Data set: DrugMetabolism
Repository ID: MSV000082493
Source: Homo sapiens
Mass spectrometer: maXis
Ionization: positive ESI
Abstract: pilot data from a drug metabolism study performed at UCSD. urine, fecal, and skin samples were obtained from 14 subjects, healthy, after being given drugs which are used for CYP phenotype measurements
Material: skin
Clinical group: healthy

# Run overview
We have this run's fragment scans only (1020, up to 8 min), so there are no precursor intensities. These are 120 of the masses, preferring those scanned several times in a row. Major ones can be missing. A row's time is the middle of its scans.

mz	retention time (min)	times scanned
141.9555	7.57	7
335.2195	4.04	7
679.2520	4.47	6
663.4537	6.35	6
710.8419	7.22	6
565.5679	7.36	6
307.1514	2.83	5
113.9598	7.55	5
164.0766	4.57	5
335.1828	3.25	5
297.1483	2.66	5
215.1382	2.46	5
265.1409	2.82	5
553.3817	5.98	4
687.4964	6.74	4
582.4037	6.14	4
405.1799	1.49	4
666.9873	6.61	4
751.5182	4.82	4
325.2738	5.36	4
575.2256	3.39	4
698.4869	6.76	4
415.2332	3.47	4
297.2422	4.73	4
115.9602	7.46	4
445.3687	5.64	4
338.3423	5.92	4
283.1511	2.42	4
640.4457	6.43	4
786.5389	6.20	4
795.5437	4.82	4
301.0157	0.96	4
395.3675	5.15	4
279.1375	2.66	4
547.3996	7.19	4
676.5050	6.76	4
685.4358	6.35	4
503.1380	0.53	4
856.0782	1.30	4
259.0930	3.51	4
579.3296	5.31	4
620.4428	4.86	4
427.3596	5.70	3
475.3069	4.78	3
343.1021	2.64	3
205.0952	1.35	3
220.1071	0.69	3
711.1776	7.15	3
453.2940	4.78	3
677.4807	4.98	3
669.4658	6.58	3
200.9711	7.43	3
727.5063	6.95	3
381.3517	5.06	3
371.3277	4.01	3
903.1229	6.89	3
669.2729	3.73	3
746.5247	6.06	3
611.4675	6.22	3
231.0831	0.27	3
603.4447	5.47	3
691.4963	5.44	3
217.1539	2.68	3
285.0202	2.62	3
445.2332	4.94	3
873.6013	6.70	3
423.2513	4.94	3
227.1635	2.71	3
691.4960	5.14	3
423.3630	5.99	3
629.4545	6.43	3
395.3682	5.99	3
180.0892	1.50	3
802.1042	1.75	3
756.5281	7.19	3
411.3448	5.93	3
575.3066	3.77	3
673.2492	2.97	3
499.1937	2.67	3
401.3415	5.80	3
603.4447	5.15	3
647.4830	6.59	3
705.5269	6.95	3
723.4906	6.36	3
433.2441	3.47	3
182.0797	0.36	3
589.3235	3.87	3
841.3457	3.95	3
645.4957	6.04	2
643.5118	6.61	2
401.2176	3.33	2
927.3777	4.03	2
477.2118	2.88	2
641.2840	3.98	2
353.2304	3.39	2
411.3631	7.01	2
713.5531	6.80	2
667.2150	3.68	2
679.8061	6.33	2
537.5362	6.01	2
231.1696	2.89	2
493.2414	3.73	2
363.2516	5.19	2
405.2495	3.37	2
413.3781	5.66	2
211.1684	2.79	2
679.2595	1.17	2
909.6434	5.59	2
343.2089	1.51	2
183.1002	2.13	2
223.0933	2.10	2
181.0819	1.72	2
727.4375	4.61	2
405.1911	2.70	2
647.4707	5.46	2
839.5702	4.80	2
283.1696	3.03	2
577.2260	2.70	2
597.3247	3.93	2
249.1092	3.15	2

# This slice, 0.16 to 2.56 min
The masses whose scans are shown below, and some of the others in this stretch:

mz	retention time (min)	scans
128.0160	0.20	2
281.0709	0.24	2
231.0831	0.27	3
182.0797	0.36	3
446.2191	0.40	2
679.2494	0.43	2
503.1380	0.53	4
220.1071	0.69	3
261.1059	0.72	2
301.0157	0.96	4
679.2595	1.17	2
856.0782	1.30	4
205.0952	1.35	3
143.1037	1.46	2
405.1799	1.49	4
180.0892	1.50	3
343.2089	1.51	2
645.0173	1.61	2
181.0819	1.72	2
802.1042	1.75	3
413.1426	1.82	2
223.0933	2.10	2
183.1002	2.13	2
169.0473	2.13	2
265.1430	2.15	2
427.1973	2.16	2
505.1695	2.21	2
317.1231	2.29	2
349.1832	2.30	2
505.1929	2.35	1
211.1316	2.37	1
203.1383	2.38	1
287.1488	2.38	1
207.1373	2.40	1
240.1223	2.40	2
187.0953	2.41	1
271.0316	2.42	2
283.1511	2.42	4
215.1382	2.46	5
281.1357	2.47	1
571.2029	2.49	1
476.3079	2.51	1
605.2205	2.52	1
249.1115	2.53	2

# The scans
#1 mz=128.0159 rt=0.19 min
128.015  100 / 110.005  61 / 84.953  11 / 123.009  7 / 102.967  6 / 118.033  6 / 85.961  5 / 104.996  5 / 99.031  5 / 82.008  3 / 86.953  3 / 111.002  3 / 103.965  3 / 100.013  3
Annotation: Ion C5H6NOS+, likely [M+H]+ of C5H5NOS; structure open.
Assigned peaks:
  m/z 110.005 C5H4NS+
  m/z 128.015 C5H6NOS+ (precursor)
Possible structures for C5H5NOS [M+H]+ (probability):
  Pyrithione, On1ccccc1=S (31%)
  none of these (69%)

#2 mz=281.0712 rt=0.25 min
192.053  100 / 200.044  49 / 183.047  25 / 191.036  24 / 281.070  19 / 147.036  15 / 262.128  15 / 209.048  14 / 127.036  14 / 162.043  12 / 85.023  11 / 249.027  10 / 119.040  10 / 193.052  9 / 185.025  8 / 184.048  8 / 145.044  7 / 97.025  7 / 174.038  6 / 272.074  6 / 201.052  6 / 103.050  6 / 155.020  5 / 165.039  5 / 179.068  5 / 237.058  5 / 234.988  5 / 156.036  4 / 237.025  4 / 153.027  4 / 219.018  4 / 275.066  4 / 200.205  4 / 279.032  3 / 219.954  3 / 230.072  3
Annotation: Probably not a sample metabolite as such: calcium adduct ion, CaC12H17O5+.

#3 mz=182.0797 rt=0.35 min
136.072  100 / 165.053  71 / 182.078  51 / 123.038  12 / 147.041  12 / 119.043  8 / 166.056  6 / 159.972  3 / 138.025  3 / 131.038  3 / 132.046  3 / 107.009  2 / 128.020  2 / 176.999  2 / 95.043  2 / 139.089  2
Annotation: Composition C9H12NO3+; not identified further. A better scan would help confirm this.

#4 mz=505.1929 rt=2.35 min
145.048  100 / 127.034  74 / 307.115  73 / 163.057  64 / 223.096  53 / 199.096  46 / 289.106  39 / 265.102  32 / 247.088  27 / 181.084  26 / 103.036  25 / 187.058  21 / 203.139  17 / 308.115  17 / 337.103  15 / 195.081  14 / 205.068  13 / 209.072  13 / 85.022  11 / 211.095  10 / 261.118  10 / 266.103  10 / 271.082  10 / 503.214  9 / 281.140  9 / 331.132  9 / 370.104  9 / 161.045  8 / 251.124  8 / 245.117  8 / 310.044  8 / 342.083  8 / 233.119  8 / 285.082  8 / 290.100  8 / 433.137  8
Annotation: Best ion formula, uncertain: C22H33O13+. A better scan would help confirm this.
Assigned peaks:
  m/z 145.048 C6H9O4+
  m/z 161.045 C6H9O5+
  m/z 181.084 C10H13O3+
  m/z 187.058 C8H11O5+
  m/z 195.081 C14H11O+
  m/z 199.096 C10H15O4+
  m/z 205.068 C8H13O6+
  m/z 211.095 C11H15O4+
  m/z 223.096 C12H15O4+
  m/z 245.117 C15H17O3+
  m/z 251.124 C14H19O4+
  m/z 265.102 C21H13+
  m/z 271.082 C12H15O7+
  m/z 281.140 C15H21O5+
  m/z 285.082 C9H17O10+
  m/z 307.115 C16H19O6+

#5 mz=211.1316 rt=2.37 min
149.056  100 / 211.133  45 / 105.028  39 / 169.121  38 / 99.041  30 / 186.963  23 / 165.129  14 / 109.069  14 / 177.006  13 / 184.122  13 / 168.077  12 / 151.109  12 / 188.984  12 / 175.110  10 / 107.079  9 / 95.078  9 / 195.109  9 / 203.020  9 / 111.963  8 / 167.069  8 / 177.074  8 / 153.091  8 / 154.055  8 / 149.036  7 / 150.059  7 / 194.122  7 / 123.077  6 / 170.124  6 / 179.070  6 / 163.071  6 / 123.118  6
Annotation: Composition C12H19O3+; not identified further. A better scan would help confirm this. Some main peaks are unassigned, so the spectrum may be mixed.

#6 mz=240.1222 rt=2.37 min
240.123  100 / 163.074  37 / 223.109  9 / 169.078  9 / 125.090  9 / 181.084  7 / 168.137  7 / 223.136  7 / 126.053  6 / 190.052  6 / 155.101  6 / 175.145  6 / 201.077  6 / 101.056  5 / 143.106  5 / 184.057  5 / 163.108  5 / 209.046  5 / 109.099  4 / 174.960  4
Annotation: Candidate ion formulas, none certain: C12H18NO4+, score 0.16.

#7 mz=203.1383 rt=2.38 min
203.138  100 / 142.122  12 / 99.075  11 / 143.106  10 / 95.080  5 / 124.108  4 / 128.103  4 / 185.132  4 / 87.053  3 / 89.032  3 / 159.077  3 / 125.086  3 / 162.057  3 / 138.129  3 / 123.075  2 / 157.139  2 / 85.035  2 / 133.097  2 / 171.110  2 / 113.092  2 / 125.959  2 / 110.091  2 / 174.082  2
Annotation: Best ion formula, uncertain: C9H19N2O3+. A better scan would help confirm this.

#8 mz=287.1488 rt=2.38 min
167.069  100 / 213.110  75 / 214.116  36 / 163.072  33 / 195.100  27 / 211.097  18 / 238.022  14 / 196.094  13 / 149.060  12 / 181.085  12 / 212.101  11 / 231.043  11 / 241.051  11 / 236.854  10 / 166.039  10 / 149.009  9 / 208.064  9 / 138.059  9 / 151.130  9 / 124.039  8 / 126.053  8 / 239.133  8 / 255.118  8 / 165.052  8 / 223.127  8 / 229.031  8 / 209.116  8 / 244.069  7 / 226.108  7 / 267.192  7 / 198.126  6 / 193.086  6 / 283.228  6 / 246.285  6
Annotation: Tentatively COc1cc(CCCO)cc(OC)c1OC(CO)CO (C14H22O6, [M+H]+). A better scan would help confirm this.
Assigned peaks:
  m/z 149.060 C9H9O2+
  m/z 167.069 C9H11O3+
  m/z 181.085 C10H13O3+
  m/z 193.086 C11H13O3+
  m/z 195.100 C11H15O3+
  m/z 209.116 C12H17O3+
  m/z 211.097 C11H15O4+
  m/z 213.110 C11H17O4+
Possible structures for C14H22O6 [M+H]+ (probability):
  COc1cc(CCCO)cc(OC)c1OC(CO)CO (62%)
  none of these (38%)

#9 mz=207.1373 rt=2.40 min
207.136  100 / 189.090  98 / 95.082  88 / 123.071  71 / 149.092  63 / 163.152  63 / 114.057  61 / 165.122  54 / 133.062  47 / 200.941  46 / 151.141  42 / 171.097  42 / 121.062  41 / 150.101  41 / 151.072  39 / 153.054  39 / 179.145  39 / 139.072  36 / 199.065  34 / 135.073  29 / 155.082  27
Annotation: Composition C13H19O2+; not identified further. A better scan would help confirm this. Some main peaks are unassigned, so the spectrum may be mixed.

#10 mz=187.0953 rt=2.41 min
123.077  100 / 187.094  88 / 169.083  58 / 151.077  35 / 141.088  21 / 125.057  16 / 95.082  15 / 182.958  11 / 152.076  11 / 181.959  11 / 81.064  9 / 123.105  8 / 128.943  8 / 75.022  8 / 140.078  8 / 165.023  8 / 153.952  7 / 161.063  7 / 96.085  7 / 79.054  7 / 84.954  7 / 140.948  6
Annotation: Composition C9H15O4+; not identified further. A better scan would help confirm this.

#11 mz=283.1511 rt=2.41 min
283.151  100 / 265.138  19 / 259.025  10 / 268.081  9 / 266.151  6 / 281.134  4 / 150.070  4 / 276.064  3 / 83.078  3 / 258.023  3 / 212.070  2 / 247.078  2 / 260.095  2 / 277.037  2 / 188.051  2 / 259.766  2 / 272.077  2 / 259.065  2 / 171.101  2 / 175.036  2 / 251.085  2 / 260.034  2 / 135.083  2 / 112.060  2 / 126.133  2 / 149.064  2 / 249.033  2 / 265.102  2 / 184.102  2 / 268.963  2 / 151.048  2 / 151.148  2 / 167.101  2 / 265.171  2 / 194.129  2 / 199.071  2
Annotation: Best ion formula, uncertain: C15H23O5+. A better scan would help confirm this.

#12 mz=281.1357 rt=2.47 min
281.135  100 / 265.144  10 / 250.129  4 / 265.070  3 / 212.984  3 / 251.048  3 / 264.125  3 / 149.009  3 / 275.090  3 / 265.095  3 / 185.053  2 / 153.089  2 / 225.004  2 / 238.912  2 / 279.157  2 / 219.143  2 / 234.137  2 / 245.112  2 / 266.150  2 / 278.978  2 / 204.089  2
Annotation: Best ion formula, uncertain: C15H21O5+. A better scan would help confirm this.

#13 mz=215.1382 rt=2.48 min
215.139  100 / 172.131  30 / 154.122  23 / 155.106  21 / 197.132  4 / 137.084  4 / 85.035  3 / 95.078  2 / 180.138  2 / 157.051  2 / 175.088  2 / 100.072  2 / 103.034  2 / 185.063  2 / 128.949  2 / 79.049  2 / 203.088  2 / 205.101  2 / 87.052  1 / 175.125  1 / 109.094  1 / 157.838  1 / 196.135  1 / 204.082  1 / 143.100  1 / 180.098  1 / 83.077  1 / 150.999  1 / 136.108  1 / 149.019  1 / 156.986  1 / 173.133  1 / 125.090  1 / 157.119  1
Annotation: Ion C10H19N2O3+, likely [M+H]+ of C10H18N2O3; structure open. A better scan would help confirm this.
Assigned peaks:
  m/z 154.122 C9H16NO+
  m/z 155.106 C9H15O2+
  m/z 172.131 C9H18NO2+
  m/z 215.139 C10H19N2O3+ (precursor)
Possible structures for C10H18N2O3 [M+H]+ (probability):
  Dethiobiotin, CC1NC(=O)NC1CCCCCC(=O)O (25%)
  none of these (75%)

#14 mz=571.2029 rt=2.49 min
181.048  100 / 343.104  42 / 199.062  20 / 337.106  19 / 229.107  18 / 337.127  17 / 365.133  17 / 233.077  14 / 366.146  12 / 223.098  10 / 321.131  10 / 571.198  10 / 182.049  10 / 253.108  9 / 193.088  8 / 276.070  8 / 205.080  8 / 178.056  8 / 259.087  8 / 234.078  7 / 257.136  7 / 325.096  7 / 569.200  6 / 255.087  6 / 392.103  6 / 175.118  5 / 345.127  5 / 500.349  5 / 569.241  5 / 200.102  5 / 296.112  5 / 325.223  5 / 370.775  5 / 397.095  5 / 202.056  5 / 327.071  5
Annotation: Ion C26H35O14+, likely [M+H]+ of C26H34O14; structure open. Class: Tannins. A better scan would help confirm this.
Assigned peaks:
  m/z 181.048 C9H9O4+
  m/z 223.098 C12H15O4+
  m/z 229.107 C11H17O5+
  m/z 253.108 C13H17O5+
  m/z 255.087 C12H15O6+
  m/z 257.136 C13H21O5+
  m/z 321.131 C17H21O6+
  m/z 327.071 C14H15O9+
  m/z 337.127 C17H21O7+
  m/z 343.104 C15H19O9+
  m/z 397.095 C14H21O13+
  m/z 571.198 C26H35O14+ (precursor)

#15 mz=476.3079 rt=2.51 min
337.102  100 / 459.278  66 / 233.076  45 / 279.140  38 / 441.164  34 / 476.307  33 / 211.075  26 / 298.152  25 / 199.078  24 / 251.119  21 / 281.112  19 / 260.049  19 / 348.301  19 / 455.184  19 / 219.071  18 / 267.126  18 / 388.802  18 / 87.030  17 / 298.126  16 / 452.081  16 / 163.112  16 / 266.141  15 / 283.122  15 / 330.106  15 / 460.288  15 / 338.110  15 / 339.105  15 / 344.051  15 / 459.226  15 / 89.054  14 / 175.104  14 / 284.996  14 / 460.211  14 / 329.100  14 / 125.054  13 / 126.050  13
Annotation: Best ion formula, uncertain: C20H46NO11+. A better scan would help confirm this. Some main peaks are unassigned, so the spectrum may be mixed.

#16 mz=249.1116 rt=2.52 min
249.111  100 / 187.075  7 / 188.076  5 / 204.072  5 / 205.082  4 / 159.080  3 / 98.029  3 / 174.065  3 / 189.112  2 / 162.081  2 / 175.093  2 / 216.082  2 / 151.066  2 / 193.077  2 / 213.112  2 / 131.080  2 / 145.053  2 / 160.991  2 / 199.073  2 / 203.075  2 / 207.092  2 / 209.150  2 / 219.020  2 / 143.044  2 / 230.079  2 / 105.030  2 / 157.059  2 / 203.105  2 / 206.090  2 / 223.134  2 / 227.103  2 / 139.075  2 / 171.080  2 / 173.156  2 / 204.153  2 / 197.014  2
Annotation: Best ion formula, uncertain: C14H17O4+.

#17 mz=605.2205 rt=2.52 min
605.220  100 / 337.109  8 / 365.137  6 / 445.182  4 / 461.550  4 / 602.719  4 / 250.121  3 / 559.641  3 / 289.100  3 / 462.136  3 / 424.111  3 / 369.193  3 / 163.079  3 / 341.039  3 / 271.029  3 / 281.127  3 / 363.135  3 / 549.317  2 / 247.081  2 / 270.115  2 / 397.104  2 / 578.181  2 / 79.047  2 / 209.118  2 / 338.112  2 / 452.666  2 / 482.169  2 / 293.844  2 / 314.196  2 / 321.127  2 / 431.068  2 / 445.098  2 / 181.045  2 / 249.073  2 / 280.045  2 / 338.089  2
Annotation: Best ion formula, uncertain: C28H38NaO13+.
Assigned peaks:
  m/z 181.045 C7H10NaO4+
  m/z 209.118 C12H17O3+
  m/z 247.081 C10H15O7+
  m/z 369.193 C19H29O7+
  m/z 445.098 C18H21O13+
  m/z 605.220 C28H38NaO13+ (precursor)

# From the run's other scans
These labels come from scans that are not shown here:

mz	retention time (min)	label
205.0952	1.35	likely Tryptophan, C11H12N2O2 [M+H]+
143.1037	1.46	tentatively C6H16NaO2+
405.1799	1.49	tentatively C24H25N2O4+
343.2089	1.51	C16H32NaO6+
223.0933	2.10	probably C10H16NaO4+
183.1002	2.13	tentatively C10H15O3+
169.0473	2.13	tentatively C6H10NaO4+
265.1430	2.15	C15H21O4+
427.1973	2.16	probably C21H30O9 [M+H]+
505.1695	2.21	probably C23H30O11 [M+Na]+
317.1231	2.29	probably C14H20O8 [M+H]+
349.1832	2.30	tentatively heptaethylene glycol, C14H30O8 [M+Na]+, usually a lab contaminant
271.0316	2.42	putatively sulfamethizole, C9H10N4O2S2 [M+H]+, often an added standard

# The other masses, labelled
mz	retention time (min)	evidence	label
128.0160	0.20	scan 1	probably C5H5NOS [M+H]+
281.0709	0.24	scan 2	probably a calcium adduct ion
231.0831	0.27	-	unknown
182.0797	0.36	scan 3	probably C9H12NO3+
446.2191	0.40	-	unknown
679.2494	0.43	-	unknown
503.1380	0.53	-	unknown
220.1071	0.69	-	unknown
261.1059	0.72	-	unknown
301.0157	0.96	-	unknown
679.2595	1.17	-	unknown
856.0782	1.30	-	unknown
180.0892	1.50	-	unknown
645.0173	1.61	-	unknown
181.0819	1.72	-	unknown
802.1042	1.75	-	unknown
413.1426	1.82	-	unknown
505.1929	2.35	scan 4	tentatively C22H33O13+
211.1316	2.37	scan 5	probably C12H19O3+ (the spectrum may be mixed)
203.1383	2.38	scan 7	tentatively C9H19N2O3+
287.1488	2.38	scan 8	tentatively COc1cc(CCCO)cc(OC)c1OC(CO)CO, C14H22O6 [M+H]+
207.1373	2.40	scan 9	probably C13H19O2+ (the spectrum may be mixed)
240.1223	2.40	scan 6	unknown
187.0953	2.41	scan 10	probably C9H15O4+
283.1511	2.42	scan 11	tentatively C15H23O5+
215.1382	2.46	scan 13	probably C10H18N2O3 [M+H]+
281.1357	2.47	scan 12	tentatively C15H21O5+
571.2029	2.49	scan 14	probably C26H34O14 [M+H]+
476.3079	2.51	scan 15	tentatively C20H46NO11+ (the spectrum may be mixed)
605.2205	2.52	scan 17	tentatively C28H38NaO13+
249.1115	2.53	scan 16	tentatively C14H17O4+